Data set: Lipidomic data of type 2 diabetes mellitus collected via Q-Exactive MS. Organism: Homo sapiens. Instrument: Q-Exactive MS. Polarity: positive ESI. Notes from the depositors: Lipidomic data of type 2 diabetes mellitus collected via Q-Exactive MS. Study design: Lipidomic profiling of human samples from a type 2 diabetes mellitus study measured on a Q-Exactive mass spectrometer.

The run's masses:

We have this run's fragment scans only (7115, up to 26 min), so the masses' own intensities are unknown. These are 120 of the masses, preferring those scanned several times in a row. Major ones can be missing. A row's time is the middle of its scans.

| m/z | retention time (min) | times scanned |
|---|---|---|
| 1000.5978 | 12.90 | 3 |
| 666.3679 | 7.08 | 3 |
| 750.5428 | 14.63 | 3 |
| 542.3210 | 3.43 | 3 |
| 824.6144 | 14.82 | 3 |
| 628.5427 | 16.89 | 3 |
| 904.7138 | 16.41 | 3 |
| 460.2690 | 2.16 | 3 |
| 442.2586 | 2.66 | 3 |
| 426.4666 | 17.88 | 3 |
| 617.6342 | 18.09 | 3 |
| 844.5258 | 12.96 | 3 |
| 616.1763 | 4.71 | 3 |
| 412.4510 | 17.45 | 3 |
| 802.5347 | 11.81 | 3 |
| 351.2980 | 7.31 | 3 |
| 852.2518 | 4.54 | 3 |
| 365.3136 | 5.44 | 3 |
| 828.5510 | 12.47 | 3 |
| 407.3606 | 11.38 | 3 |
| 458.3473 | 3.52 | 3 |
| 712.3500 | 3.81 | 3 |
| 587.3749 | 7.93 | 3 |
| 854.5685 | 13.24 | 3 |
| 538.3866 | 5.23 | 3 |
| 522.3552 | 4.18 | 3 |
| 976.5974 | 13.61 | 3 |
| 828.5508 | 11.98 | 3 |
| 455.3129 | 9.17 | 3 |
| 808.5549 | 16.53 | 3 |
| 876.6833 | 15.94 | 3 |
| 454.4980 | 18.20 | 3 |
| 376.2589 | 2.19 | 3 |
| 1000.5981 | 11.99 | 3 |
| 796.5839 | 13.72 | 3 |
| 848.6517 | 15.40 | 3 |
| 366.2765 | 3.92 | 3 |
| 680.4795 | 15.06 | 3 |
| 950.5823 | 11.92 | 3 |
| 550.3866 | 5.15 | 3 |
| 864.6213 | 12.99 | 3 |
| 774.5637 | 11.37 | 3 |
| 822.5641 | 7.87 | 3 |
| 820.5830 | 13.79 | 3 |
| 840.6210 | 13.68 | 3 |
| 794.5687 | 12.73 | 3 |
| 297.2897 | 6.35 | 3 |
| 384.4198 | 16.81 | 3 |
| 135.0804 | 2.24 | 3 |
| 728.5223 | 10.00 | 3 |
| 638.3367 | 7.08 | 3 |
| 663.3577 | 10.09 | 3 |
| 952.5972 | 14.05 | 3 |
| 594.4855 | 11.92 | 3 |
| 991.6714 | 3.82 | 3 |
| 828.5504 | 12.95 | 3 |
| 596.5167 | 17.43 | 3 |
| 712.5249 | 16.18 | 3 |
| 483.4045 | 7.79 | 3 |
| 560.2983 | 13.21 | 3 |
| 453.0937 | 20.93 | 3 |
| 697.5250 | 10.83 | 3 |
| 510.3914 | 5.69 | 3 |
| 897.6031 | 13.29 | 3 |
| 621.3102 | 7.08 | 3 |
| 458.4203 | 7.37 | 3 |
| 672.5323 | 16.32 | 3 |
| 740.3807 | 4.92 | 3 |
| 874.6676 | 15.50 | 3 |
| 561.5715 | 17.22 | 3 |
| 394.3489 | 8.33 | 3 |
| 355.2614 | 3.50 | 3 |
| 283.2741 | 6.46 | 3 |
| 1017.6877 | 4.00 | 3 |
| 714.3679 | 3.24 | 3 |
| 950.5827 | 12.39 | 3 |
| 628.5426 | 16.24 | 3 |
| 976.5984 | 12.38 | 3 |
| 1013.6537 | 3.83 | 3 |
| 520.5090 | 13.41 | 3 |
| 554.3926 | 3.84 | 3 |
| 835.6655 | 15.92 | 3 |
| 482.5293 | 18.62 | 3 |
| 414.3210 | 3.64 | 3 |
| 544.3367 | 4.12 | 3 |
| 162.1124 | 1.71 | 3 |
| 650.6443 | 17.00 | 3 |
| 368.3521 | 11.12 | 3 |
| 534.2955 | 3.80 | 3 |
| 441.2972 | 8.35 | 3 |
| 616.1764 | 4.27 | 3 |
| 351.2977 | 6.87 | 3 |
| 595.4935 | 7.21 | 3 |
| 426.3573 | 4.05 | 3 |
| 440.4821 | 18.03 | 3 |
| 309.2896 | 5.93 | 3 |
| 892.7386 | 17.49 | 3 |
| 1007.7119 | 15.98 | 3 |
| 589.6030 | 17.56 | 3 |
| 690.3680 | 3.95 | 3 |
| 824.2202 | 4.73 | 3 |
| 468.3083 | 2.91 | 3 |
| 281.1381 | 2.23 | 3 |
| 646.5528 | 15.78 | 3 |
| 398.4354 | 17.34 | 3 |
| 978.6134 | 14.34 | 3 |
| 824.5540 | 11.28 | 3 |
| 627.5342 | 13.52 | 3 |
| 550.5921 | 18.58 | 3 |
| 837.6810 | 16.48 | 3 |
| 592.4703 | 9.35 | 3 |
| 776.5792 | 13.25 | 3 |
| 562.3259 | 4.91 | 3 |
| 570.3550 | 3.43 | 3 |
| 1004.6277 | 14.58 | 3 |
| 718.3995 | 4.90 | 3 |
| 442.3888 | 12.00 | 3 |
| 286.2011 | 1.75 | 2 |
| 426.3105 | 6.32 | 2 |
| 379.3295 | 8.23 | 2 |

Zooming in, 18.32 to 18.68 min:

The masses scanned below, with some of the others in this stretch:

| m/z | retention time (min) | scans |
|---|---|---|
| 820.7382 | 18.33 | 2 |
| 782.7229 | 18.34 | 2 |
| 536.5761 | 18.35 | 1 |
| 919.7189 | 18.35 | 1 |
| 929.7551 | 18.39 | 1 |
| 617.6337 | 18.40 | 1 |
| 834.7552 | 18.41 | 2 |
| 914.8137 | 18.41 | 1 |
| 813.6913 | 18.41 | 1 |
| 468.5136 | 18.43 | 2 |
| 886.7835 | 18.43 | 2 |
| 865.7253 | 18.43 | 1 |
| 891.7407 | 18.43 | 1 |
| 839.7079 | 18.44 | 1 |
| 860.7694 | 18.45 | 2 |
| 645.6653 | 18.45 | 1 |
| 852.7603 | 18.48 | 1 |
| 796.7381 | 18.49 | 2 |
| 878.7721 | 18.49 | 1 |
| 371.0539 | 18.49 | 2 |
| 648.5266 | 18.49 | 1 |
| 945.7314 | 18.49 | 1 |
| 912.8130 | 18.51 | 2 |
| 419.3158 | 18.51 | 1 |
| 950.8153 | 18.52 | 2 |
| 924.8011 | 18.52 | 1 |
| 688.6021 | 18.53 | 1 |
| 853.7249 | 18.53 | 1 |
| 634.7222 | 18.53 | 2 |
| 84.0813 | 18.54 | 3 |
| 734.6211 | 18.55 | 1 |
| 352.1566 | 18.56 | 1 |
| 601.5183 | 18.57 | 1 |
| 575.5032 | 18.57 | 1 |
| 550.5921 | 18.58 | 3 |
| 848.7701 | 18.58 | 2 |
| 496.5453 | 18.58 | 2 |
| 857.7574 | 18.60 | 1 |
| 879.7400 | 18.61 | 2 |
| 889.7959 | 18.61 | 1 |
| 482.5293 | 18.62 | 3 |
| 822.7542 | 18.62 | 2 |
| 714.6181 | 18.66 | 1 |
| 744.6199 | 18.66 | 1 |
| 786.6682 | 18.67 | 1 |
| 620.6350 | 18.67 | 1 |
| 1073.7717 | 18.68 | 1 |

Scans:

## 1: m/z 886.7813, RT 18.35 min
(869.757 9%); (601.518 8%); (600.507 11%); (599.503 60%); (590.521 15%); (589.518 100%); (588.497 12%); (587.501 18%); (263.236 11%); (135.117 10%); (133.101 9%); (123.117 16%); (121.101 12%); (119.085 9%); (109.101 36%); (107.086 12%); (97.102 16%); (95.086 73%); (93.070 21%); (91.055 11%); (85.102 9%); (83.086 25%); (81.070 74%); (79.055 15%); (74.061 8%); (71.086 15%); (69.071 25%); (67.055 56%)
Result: [M+NH4]+ of TG 53:4, C56H100O6 (rule-based lipid annotation).
Peak assignments:
- 599.503 = C39H67O4+
- 135.117 = C10H15+
- 133.101 = C10H13+
- 123.117 = C9H15+
- 121.101 = C9H13+
- 119.085 = C9H11+
- 109.101 = C8H13+
- 107.086 = C8H11+
- 97.102 = C7H13+
- 95.086 = C7H11+
- 93.070 = C7H9+
- 91.055 = C7H7+
- 85.102 = C6H13+
- 83.086 = C6H11+
- 81.070 = C6H9+
- 79.055 = C6H7+
- 74.061 = C3H8NO+
- 71.086 = C5H11+
- 69.071 = C5H9+
- 67.055 = C5H7+

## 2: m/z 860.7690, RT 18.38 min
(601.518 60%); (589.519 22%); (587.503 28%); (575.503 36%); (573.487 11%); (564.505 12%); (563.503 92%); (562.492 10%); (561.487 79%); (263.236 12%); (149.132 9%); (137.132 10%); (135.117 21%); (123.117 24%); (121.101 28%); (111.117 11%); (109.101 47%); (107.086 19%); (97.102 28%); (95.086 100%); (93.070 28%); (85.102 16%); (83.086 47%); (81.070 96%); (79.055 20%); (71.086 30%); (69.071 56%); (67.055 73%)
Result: Lipid: TG 51:3 (C54H98O6, [M+NH4]+). Sum composition; the individual chains are not resolved.
Peak assignments:
- 589.519 = C38H69O4+
- 587.503 = C38H67O4+
- 573.487 = C37H65O4+
- 561.487 = C36H65O4+
- 149.132 = C11H17+
- 137.132 = C10H17+
- 135.117 = C10H15+
- 123.117 = C9H15+
- 121.101 = C9H13+
- 111.117 = C8H15+
- 109.101 = C8H13+
- 107.086 = C8H11+
- 97.102 = C7H13+
- 95.086 = C7H11+
- 93.070 = C7H9+
- 85.102 = C6H13+
- 83.086 = C6H11+
- 81.070 = C6H9+
- 79.055 = C6H7+
- 71.086 = C5H11+
- 69.071 = C5H9+
- 67.055 = C5H7+

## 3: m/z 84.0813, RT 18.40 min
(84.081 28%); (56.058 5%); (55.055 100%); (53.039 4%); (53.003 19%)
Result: Tentative composition C5H10N+.
Peak assignments:
- 84.081 = C5H10N+ (precursor)
- 55.055 = C4H7+ loss of CH3N

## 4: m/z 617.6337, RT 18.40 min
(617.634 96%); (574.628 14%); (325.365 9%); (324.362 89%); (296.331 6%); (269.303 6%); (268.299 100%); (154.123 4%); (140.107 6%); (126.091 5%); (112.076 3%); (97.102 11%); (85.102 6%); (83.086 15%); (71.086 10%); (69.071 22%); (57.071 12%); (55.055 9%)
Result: Tentative composition C41H81N2O+.

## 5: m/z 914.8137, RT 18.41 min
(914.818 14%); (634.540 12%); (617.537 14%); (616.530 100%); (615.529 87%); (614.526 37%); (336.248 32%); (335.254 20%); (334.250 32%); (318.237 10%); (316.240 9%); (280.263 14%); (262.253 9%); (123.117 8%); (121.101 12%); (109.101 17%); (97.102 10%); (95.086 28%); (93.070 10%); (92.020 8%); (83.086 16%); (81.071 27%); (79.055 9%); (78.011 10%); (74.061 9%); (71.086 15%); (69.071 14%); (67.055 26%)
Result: Ion formula C58H108NO6+; adduct and structure open. Class: Glycerolipids.
Peak assignments:
- 914.818 = C58H108NO6+ (precursor)
- 634.540 = C39H72NO5+
- 617.537 = C39H71NO4+•
- 616.530 = C39H70NO4+
- 614.526 = C40H70O4+•
- 334.250 = C21H34O3+•
- 262.253 = C18H32N+
- 123.117 = C9H15+
- 121.101 = C9H13+
- 109.101 = C8H13+
- 97.102 = C7H13+
- 95.086 = C7H11+
- 93.070 = C7H9+
- 83.086 = C6H11+
- 81.071 = C6H9+
- 79.055 = C6H7+
- 71.086 = C5H11+
- 69.071 = C5H9+
- 67.055 = C5H7+

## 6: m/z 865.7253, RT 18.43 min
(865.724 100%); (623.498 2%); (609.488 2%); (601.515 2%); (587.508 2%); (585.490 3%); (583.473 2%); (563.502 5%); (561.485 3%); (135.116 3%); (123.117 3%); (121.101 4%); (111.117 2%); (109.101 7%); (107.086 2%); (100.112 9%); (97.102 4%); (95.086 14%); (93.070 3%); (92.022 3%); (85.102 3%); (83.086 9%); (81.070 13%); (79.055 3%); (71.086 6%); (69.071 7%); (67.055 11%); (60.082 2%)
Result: Comes out with scan 2, and the two masses fit one molecule, C54H98O6, as [M+NH4]+ there and [M+Na]+ here. The ion is then C54H98NaO6+.
Peak assignments:
- 865.724 = C54H98NaO6+ (precursor)
- 609.488 = C38H66NaO4+
- 585.490 = C38H65O4+
- 563.502 = C34H68NaO4+
- 561.485 = C34H66NaO4+
- 135.116 = C10H15+
- 123.117 = C9H15+
- 121.101 = C9H13+
- 111.117 = C8H15+
- 109.101 = C8H13+
- 107.086 = C8H11+
- 97.102 = C7H13+
- 95.086 = C7H11+
- 93.070 = C7H9+
- 85.102 = C6H13+
- 83.086 = C6H11+
- 81.070 = C6H9+
- 79.055 = C6H7+
- 71.086 = C5H11+
- 69.071 = C5H9+
- 67.055 = C5H7+

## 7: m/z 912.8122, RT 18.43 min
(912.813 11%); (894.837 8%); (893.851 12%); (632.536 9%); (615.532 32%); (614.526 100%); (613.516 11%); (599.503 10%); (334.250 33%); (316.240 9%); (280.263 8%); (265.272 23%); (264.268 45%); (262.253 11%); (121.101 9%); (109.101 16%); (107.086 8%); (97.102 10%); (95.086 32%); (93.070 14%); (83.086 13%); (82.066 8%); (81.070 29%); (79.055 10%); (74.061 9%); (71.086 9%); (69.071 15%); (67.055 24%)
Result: Low-mass fragments fit 121.101 C9H13+, 109.101 C8H13+, 107.086 C8H11+, 97.102 C7H13+, 95.086 C7H11+, 93.070 C7H9+, 83.086 C6H11+, 82.066 C5H8N+, 81.070 C6H9+, 79.055 C6H7+, 74.061 C3H8NO+, 71.086 C5H11+, 69.071 C5H9+, 67.055 C5H7+. No confident formula. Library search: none.

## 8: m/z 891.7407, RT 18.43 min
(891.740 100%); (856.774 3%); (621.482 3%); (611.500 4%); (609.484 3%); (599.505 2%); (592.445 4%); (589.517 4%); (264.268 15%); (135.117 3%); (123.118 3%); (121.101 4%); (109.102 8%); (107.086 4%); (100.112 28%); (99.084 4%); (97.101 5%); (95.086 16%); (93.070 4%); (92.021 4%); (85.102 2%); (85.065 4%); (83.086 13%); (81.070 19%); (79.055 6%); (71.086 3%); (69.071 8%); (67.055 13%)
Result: Elutes with scan 1, and the two masses fit one molecule, C56H100O6, as [M+NH4]+ there and [M+Na]+ here. That would make the ion C56H100NaO6+.
Peak assignments:
- 891.740 = C56H100NaO6+ (precursor)
- 599.505 = C39H67O4+
- 589.517 = C36H70NaO4+
- 135.117 = C10H15+
- 123.118 = C9H15+
- 121.101 = C9H13+
- 109.102 = C8H13+
- 107.086 = C8H11+
- 97.101 = C7H13+
- 95.086 = C7H11+
- 93.070 = C7H9+
- 85.102 = C6H13+
- 85.065 = C5H9O+
- 83.086 = C6H11+
- 81.070 = C6H9+
- 79.055 = C6H7+
- 71.086 = C5H11+
- 69.071 = C5H9+
- 67.055 = C5H7+

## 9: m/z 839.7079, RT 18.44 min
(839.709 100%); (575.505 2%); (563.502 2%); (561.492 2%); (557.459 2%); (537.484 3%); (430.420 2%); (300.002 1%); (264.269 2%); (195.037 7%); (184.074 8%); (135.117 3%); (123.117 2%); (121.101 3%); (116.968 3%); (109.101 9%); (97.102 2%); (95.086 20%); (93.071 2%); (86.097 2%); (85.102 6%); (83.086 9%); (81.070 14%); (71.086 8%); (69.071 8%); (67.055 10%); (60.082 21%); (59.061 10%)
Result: Low-mass fragments fit 135.117 C10H15+, 123.117 C9H15+, 121.101 C9H13+, 109.101 C8H13+, 97.102 C7H13+, 95.086 C7H11+, 93.071 C7H9+, 86.097 C5H12N+, 83.086 C6H11+, 81.070 C6H9+, 71.086 C5H11+. No confident formula. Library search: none.

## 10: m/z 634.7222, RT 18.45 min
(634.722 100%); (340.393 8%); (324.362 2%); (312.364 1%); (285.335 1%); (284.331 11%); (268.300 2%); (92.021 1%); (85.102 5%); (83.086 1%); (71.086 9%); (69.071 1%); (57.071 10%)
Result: Tentatively heptadecyl-tri(nonyl)azanium, CCCCCCCCCCCCCCCCC[N+](CCCCCCCCC)(CCCCCCCCC)CCCCCCCCC or a related isomer (C44H92N, [M]+). Class: Organonitrogen compounds.
Peak assignments:
- 634.722 = C44H92N+ (precursor)
- 312.364 = C21H46N+
- 284.331 = C19H42N+
- 268.300 = C18H38N+
- 85.102 = C6H13+
- 83.086 = C6H11+
- 71.086 = C5H11+
- 69.071 = C5H9+
- 57.071 = C4H9+

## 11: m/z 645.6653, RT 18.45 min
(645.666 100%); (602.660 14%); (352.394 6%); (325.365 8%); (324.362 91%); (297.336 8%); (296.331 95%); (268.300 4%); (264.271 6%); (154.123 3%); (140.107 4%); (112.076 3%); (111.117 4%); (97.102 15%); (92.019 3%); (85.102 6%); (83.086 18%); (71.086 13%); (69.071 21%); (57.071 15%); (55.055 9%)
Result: Candidate ion formulas, none certain: C43H85N2O+, score 0.62. The first would be C43H84N2O as [M+H]+. Assuming C43H85N2O+: fragments: 602.660 C42H84N+, 352.394 C24H50N+, 324.362 C22H46N+, 296.331 C20H42N+, 97.102 C7H13+, 85.102 C6H13+, 83.086 C6H11+, 71.086 C5H11+, 69.071 C5H9+, 57.071 C4H9+, 55.055 C4H7+. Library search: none.

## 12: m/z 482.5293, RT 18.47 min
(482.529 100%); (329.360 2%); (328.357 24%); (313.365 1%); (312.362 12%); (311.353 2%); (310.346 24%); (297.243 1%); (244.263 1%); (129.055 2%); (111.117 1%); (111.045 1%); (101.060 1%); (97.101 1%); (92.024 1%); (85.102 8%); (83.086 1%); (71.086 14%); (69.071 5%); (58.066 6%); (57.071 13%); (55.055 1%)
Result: Ion formula C32H68NO+; adduct and structure open.
Peak assignments:
- 482.529 = C32H68NO+ (precursor)
- 328.357 = C21H46NO+
- 244.263 = C15H34NO+
- 111.117 = C8H15+
- 97.101 = C7H13+
- 85.102 = C6H13+
- 83.086 = C6H11+
- 71.086 = C5H11+
- 69.071 = C5H9+
- 58.066 = C3H8N+
- 57.071 = C4H9+
- 55.055 = C4H7+

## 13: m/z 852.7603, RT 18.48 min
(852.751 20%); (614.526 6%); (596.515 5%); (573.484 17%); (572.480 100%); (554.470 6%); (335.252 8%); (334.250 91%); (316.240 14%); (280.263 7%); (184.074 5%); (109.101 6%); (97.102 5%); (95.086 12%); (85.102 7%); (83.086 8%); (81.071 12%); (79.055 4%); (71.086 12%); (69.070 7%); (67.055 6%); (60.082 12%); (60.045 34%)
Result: Low-mass fragments fit 109.101 C8H13+, 95.086 C7H11+, 85.102 C6H13+, 83.086 C6H11+, 81.071 C6H9+, 71.086 C5H11+, 69.070 C5H9+, 67.055 C5H7+. No confident formula. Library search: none.

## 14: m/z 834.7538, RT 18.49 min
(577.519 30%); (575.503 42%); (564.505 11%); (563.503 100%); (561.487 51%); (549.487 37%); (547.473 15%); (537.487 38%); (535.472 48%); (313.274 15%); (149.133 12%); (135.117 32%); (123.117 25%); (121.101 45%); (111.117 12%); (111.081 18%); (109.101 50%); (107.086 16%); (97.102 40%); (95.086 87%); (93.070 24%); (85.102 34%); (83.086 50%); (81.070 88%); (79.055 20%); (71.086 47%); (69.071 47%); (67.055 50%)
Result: triacylglycerol; TG 49:2; C52H96O6; [M+NH4]+. Sum composition; the individual chains are not resolved.
Peak assignments:
- 577.519 = C37H69O4+
- 563.503 = C36H67O4+
- 561.487 = C36H65O4+
- 549.487 = C35H65O4+
- 547.473 = C35H63O4+
- 535.472 = C34H63O4+
- 313.274 = C19H37O3+
- 149.133 = C11H17+
- 135.117 = C10H15+
- 123.117 = C9H15+
- 121.101 = C9H13+
- 111.117 = C8H15+
- 111.081 = C7H11O+
- 109.101 = C8H13+
- 107.086 = C8H11+
- 97.102 = C7H13+
- 95.086 = C7H11+
- 93.070 = C7H9+
- 85.102 = C6H13+
- 83.086 = C6H11+
- 81.070 = C6H9+
- 79.055 = C6H7+
- 71.086 = C5H11+
- 69.071 = C5H9+
- 67.055 = C5H7+

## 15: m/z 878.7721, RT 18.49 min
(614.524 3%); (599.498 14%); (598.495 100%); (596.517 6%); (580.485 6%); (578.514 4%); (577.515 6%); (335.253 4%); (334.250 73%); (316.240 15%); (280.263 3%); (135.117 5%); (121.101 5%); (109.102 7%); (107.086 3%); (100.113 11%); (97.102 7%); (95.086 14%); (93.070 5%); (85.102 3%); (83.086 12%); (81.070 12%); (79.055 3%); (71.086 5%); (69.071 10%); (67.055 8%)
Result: Low-mass fragments fit 121.101 C9H13+, 109.102 C8H13+, 100.113 C6H14N+, 97.102 C7H13+, 95.086 C7H11+, 93.070 C7H9+, 83.086 C6H11+, 81.070 C6H9+, 71.086 C5H11+, 69.071 C5H9+. No confident formula. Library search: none.

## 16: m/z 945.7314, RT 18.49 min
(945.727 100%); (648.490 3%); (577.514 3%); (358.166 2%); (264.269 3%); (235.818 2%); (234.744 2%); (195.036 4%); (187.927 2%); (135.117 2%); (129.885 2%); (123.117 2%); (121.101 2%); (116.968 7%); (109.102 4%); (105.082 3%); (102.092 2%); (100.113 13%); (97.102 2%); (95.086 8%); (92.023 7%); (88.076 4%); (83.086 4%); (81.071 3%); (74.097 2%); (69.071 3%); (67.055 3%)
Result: Ion formula C59H102KO6+; adduct and structure open. Another ion of the same compound would help confirm this.

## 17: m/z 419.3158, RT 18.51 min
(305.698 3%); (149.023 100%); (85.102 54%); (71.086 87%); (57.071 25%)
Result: Ion C26H43O4+, likely [M+H]+ of C26H42O4; structure open. Class: Benzene and substituted derivatives.
Peak assignments:
- 149.023 = C8H5O3+
- 85.102 = C6H13+
- 71.086 = C5H11+
- 57.071 = C4H9+

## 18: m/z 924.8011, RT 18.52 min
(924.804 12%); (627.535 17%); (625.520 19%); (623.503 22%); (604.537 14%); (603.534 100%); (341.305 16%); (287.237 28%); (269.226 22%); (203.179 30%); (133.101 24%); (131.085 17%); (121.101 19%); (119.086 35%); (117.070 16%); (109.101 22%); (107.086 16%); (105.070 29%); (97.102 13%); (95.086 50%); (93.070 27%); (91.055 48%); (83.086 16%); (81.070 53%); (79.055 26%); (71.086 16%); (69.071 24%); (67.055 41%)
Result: triacylglycerol; TG 56:6; C59H102O6; [M+NH4]+. Sum composition; the individual chains are not resolved.
Peak assignments:
- 924.804 = C59H106NO6+ (precursor)
- 627.535 = C41H71O4+
- 625.520 = C41H69O4+
- 623.503 = C41H67O4+
- 603.534 = C39H71O4+
- 341.305 = C21H41O3+
- 203.179 = C15H23+
- 133.101 = C10H13+
- 131.085 = C10H11+
- 121.101 = C9H13+
- 119.086 = C9H11+
- 117.070 = C9H9+
- 109.101 = C8H13+
- 107.086 = C8H11+
- 105.070 = C8H9+
- 97.102 = C7H13+
- 95.086 = C7H11+
- 93.070 = C7H9+
- 91.055 = C7H7+
- 83.086 = C6H11+
- 81.070 = C6H9+
- 79.055 = C6H7+
- 71.086 = C5H11+
- 69.071 = C5H9+
- 67.055 = C5H7+

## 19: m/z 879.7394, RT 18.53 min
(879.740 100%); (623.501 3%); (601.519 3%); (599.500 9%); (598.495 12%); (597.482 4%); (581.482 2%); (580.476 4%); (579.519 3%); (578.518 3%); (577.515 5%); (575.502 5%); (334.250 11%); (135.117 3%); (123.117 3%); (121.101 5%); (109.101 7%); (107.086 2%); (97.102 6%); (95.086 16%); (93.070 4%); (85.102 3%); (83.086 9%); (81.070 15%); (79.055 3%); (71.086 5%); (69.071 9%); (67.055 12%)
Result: Tentative composition C55H100NaO6+.
Peak assignments:
- 879.740 = C55H100NaO6+ (precursor)
- 623.501 = C39H68NaO4+
- 575.502 = C35H68NaO4+
- 334.250 = C21H34O3+•
- 135.117 = C10H15+
- 123.117 = C9H15+
- 121.101 = C9H13+
- 109.101 = C8H13+
- 107.086 = C8H11+
- 97.102 = C7H13+
- 95.086 = C7H11+
- 93.070 = C7H9+
- 85.102 = C6H13+
- 83.086 = C6H11+
- 81.070 = C6H9+
- 79.055 = C6H7+
- 71.086 = C5H11+
- 69.071 = C5H9+
- 67.055 = C5H7+

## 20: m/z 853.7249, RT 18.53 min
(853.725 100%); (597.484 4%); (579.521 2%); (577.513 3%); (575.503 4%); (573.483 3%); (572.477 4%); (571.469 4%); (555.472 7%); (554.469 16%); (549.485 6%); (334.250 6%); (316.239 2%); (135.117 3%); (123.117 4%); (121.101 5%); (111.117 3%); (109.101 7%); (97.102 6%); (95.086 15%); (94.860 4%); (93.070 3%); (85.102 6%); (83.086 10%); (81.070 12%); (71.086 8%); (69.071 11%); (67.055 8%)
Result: Tentative composition C53H98NaO6+.
Peak assignments:
- 853.725 = C53H98NaO6+ (precursor)
- 554.469 = C35H63NaO3+•
- 549.485 = C33H66NaO4+
- 334.250 = C21H34O3+•
- 135.117 = C10H15+
- 123.117 = C9H15+
- 121.101 = C9H13+
- 111.117 = C8H15+
- 109.101 = C8H13+
- 97.102 = C7H13+
- 95.086 = C7H11+
- 93.070 = C7H9+
- 85.102 = C6H13+
- 83.086 = C6H11+
- 81.070 = C6H9+
- 71.086 = C5H11+
- 69.071 = C5H9+
- 67.055 = C5H7+

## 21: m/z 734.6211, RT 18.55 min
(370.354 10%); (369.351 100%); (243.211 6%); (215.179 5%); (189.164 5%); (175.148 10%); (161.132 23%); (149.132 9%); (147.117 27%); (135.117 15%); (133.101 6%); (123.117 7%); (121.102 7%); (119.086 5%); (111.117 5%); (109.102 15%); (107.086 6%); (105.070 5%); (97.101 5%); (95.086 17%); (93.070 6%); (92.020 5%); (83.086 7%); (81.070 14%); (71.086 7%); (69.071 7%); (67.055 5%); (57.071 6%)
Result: Low-mass fragments fit 149.132 C11H17+, 147.117 C11H15+, 135.117 C10H15+, 133.101 C10H13+, 123.117 C9H15+, 121.102 C9H13+, 119.086 C9H11+, 109.102 C8H13+, 107.086 C8H11+, 97.101 C7H13+, 95.086 C7H11+, 93.070 C7H9+, 83.086 C6H11+, 81.070 C6H9+, 71.086 C5H11+. No confident formula. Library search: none.

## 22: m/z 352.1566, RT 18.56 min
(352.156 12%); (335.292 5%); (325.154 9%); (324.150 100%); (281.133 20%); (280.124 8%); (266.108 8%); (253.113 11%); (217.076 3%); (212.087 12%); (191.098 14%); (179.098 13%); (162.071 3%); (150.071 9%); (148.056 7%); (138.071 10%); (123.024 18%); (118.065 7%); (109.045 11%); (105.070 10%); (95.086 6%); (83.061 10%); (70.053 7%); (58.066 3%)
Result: Low-mass fragments fit 118.065 C8H8N+, 105.070 C8H9+, 95.086 C7H11+, 83.061 C4H7N2+. No confident formula. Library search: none.

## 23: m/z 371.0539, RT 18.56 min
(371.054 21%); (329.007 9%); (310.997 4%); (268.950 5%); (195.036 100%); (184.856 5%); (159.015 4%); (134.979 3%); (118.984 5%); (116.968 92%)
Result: Reads as metal adduct ion.

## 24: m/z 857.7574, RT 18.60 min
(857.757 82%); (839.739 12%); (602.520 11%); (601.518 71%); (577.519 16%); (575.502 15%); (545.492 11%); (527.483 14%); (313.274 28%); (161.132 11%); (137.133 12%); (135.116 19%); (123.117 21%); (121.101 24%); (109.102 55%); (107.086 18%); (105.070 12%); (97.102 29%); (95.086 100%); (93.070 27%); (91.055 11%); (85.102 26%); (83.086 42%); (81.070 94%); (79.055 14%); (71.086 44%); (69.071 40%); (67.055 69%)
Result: Ion C55H101O6+, likely [M+H]+ of C55H100O6; structure open.
Peak assignments:
- 857.757 = C55H101O6+ (precursor)
- 577.519 = C37H69O4+
- 545.492 = C36H65O3+
- 527.483 = C36H63O2+
- 313.274 = C19H37O3+
- 161.132 = C12H17+
- 137.133 = C10H17+
- 135.116 = C10H15+
- 123.117 = C9H15+
- 121.101 = C9H13+
- 109.102 = C8H13+
- 107.086 = C8H11+
- 105.070 = C8H9+
- 97.102 = C7H13+
- 95.086 = C7H11+
- 93.070 = C7H9+
- 91.055 = C7H7+
- 85.102 = C6H13+
- 83.086 = C6H11+
- 81.070 = C6H9+
- 79.055 = C6H7+
- 71.086 = C5H11+
- 69.071 = C5H9+
- 67.055 = C5H7+

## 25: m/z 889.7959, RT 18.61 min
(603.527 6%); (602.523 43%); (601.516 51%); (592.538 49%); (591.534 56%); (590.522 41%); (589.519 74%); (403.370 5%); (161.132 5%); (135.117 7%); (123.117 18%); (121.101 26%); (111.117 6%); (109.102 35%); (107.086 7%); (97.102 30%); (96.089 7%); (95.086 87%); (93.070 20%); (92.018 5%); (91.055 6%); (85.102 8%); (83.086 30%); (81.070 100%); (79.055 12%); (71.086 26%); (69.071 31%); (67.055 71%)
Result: Ion formula C55H105N2O6+; adduct and structure open. Another ion of the same compound would help confirm this.
Peak assignments:
- 601.516 = C34H69N2O6+
- 591.534 = C33H71N2O6+
- 589.519 = C38H69O4+
- 403.370 = C26H47N2O+
- 161.132 = C12H17+
- 135.117 = C10H15+
- 123.117 = C9H15+
- 121.101 = C9H13+
- 111.117 = C8H15+
- 109.102 = C8H13+
- 107.086 = C8H11+
- 97.102 = C7H13+
- 95.086 = C7H11+
- 93.070 = C7H9+
- 91.055 = C7H7+
- 85.102 = C6H13+
- 83.086 = C6H11+
- 81.070 = C6H9+
- 79.055 = C6H7+
- 71.086 = C5H11+
- 69.071 = C5H9+
- 67.055 = C5H7+

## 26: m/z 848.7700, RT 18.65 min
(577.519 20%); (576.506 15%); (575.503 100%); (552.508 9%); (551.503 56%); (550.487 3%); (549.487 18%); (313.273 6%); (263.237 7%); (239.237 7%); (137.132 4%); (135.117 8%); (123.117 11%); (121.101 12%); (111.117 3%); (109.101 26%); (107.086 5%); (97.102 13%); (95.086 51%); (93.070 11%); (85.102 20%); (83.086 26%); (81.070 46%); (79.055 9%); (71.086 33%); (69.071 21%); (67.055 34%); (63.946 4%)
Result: Level 3: TG 50:2 | C53H98O6 | [M+NH4]+. Sum composition; the individual chains are not resolved.
Peak assignments:
- 577.519 = C37H69O4+
- 575.503 = C37H67O4+
- 551.503 = C35H67O4+
- 549.487 = C35H65O4+
- 263.237 = C18H31O+
- 137.132 = C10H17+
- 135.117 = C10H15+
- 123.117 = C9H15+
- 121.101 = C9H13+
- 109.101 = C8H13+
- 107.086 = C8H11+
- 97.102 = C7H13+
- 95.086 = C7H11+
- 93.070 = C7H9+
- 85.102 = C6H13+
- 83.086 = C6H11+
- 81.070 = C6H9+
- 79.055 = C6H7+
- 71.086 = C5H11+
- 69.071 = C5H9+
- 67.055 = C5H7+

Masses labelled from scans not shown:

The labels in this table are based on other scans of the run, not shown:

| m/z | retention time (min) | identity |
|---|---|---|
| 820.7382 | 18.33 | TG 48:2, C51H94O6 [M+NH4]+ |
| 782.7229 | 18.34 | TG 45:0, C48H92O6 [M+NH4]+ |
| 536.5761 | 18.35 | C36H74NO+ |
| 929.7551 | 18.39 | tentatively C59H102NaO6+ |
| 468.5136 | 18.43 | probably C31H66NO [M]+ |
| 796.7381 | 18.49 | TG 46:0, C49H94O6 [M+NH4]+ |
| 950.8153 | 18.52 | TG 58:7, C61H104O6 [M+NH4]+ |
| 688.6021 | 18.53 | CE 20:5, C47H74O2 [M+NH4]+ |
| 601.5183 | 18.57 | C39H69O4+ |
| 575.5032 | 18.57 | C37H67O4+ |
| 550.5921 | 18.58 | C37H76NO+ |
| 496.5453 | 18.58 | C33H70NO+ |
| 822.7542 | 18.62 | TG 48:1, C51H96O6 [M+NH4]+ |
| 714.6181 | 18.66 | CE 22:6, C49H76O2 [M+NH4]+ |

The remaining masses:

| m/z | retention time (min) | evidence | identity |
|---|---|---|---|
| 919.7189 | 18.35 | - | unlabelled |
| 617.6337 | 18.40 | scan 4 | tentatively C41H81N2O+ |
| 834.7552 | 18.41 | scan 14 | TG 49:2, C52H96O6 [M+NH4]+ |
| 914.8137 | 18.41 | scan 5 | C58H108NO6+ |
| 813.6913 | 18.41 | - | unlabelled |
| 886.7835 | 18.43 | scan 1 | TG 53:4, C56H100O6 [M+NH4]+ |
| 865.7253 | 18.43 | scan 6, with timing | probably [M+Na]+ of the molecule that gives 860.7694 (TG 51:3) |
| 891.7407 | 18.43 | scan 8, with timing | probably [M+Na]+ of the molecule that gives 886.7835 (TG 53:4) |
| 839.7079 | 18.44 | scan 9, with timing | probably [M+Na]+ of the molecule that gives 834.7552 (TG 49:2) |
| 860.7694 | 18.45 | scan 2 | TG 51:3, C54H98O6 [M+NH4]+ |
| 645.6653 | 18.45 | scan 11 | unlabelled |
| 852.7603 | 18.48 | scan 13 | unlabelled |
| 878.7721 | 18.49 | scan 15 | unlabelled |
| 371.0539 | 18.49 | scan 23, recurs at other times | probably a metal adduct ion (perhaps background, or a peak's tail) |
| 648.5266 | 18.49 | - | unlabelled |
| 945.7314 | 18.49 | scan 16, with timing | probably [M+K]+ of the molecule that gives 924.8011 (TG 56:6) |
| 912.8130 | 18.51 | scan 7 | unlabelled |
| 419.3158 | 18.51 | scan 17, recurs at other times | probably C26H42O4 [M+H]+ (perhaps background, or a peak's tail) |
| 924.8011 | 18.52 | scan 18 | TG 56:6, C59H102O6 [M+NH4]+ |
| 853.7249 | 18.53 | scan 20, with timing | probably [M+Na]+ of the molecule that gives 848.7701 (TG 50:2) |
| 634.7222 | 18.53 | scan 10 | tentatively heptadecyl-tri(nonyl)azanium or an isomer, C44H92N [M]+ |
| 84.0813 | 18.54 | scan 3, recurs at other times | tentatively C5H10N+ (perhaps background, or a peak's tail) |
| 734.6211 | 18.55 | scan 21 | unlabelled |
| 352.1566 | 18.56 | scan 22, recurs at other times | unlabelled (perhaps background, or a peak's tail) |
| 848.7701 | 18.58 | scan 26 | TG 50:2, C53H98O6 [M+NH4]+ |
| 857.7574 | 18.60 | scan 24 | probably C55H100O6 [M+H]+ |
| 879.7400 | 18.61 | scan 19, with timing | probably [M+Na]+ of the molecule that gives 857.7574 (C55H100O6) |
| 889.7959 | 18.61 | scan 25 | probably C55H105N2O6+ |
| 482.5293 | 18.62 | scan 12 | C32H68NO+ |
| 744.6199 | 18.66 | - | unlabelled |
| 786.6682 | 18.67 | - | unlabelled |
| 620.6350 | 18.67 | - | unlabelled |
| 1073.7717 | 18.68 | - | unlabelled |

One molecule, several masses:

- At 18.41 min, 2 masses probably come from one molecule, TG 49:2 (C52H96O6): 834.7552 [M+NH4]+ and 839.7079 [M+Na]+.
- At 18.43 min, 2 masses probably come from one molecule, TG 53:4 (C56H100O6): 886.7835 [M+NH4]+ and 891.7407 [M+Na]+.
- At 18.45 min, 2 masses probably come from one molecule, TG 51:3 (C54H98O6): 860.7694 [M+NH4]+ and 865.7253 [M+Na]+.
- At 18.52 min, 2 masses probably come from one molecule, TG 56:6 (C59H102O6): 924.8011 [M+NH4]+ and 945.7314 [M+K]+.
- At 18.58 min, 2 masses probably come from one molecule, TG 50:2 (C53H98O6): 848.7701 [M+NH4]+ and 853.7249 [M+Na]+.
- At 18.60 min, 2 masses probably come from one molecule, C55H100O6: 857.7574 [M+H]+ and 879.7400 [M+Na]+.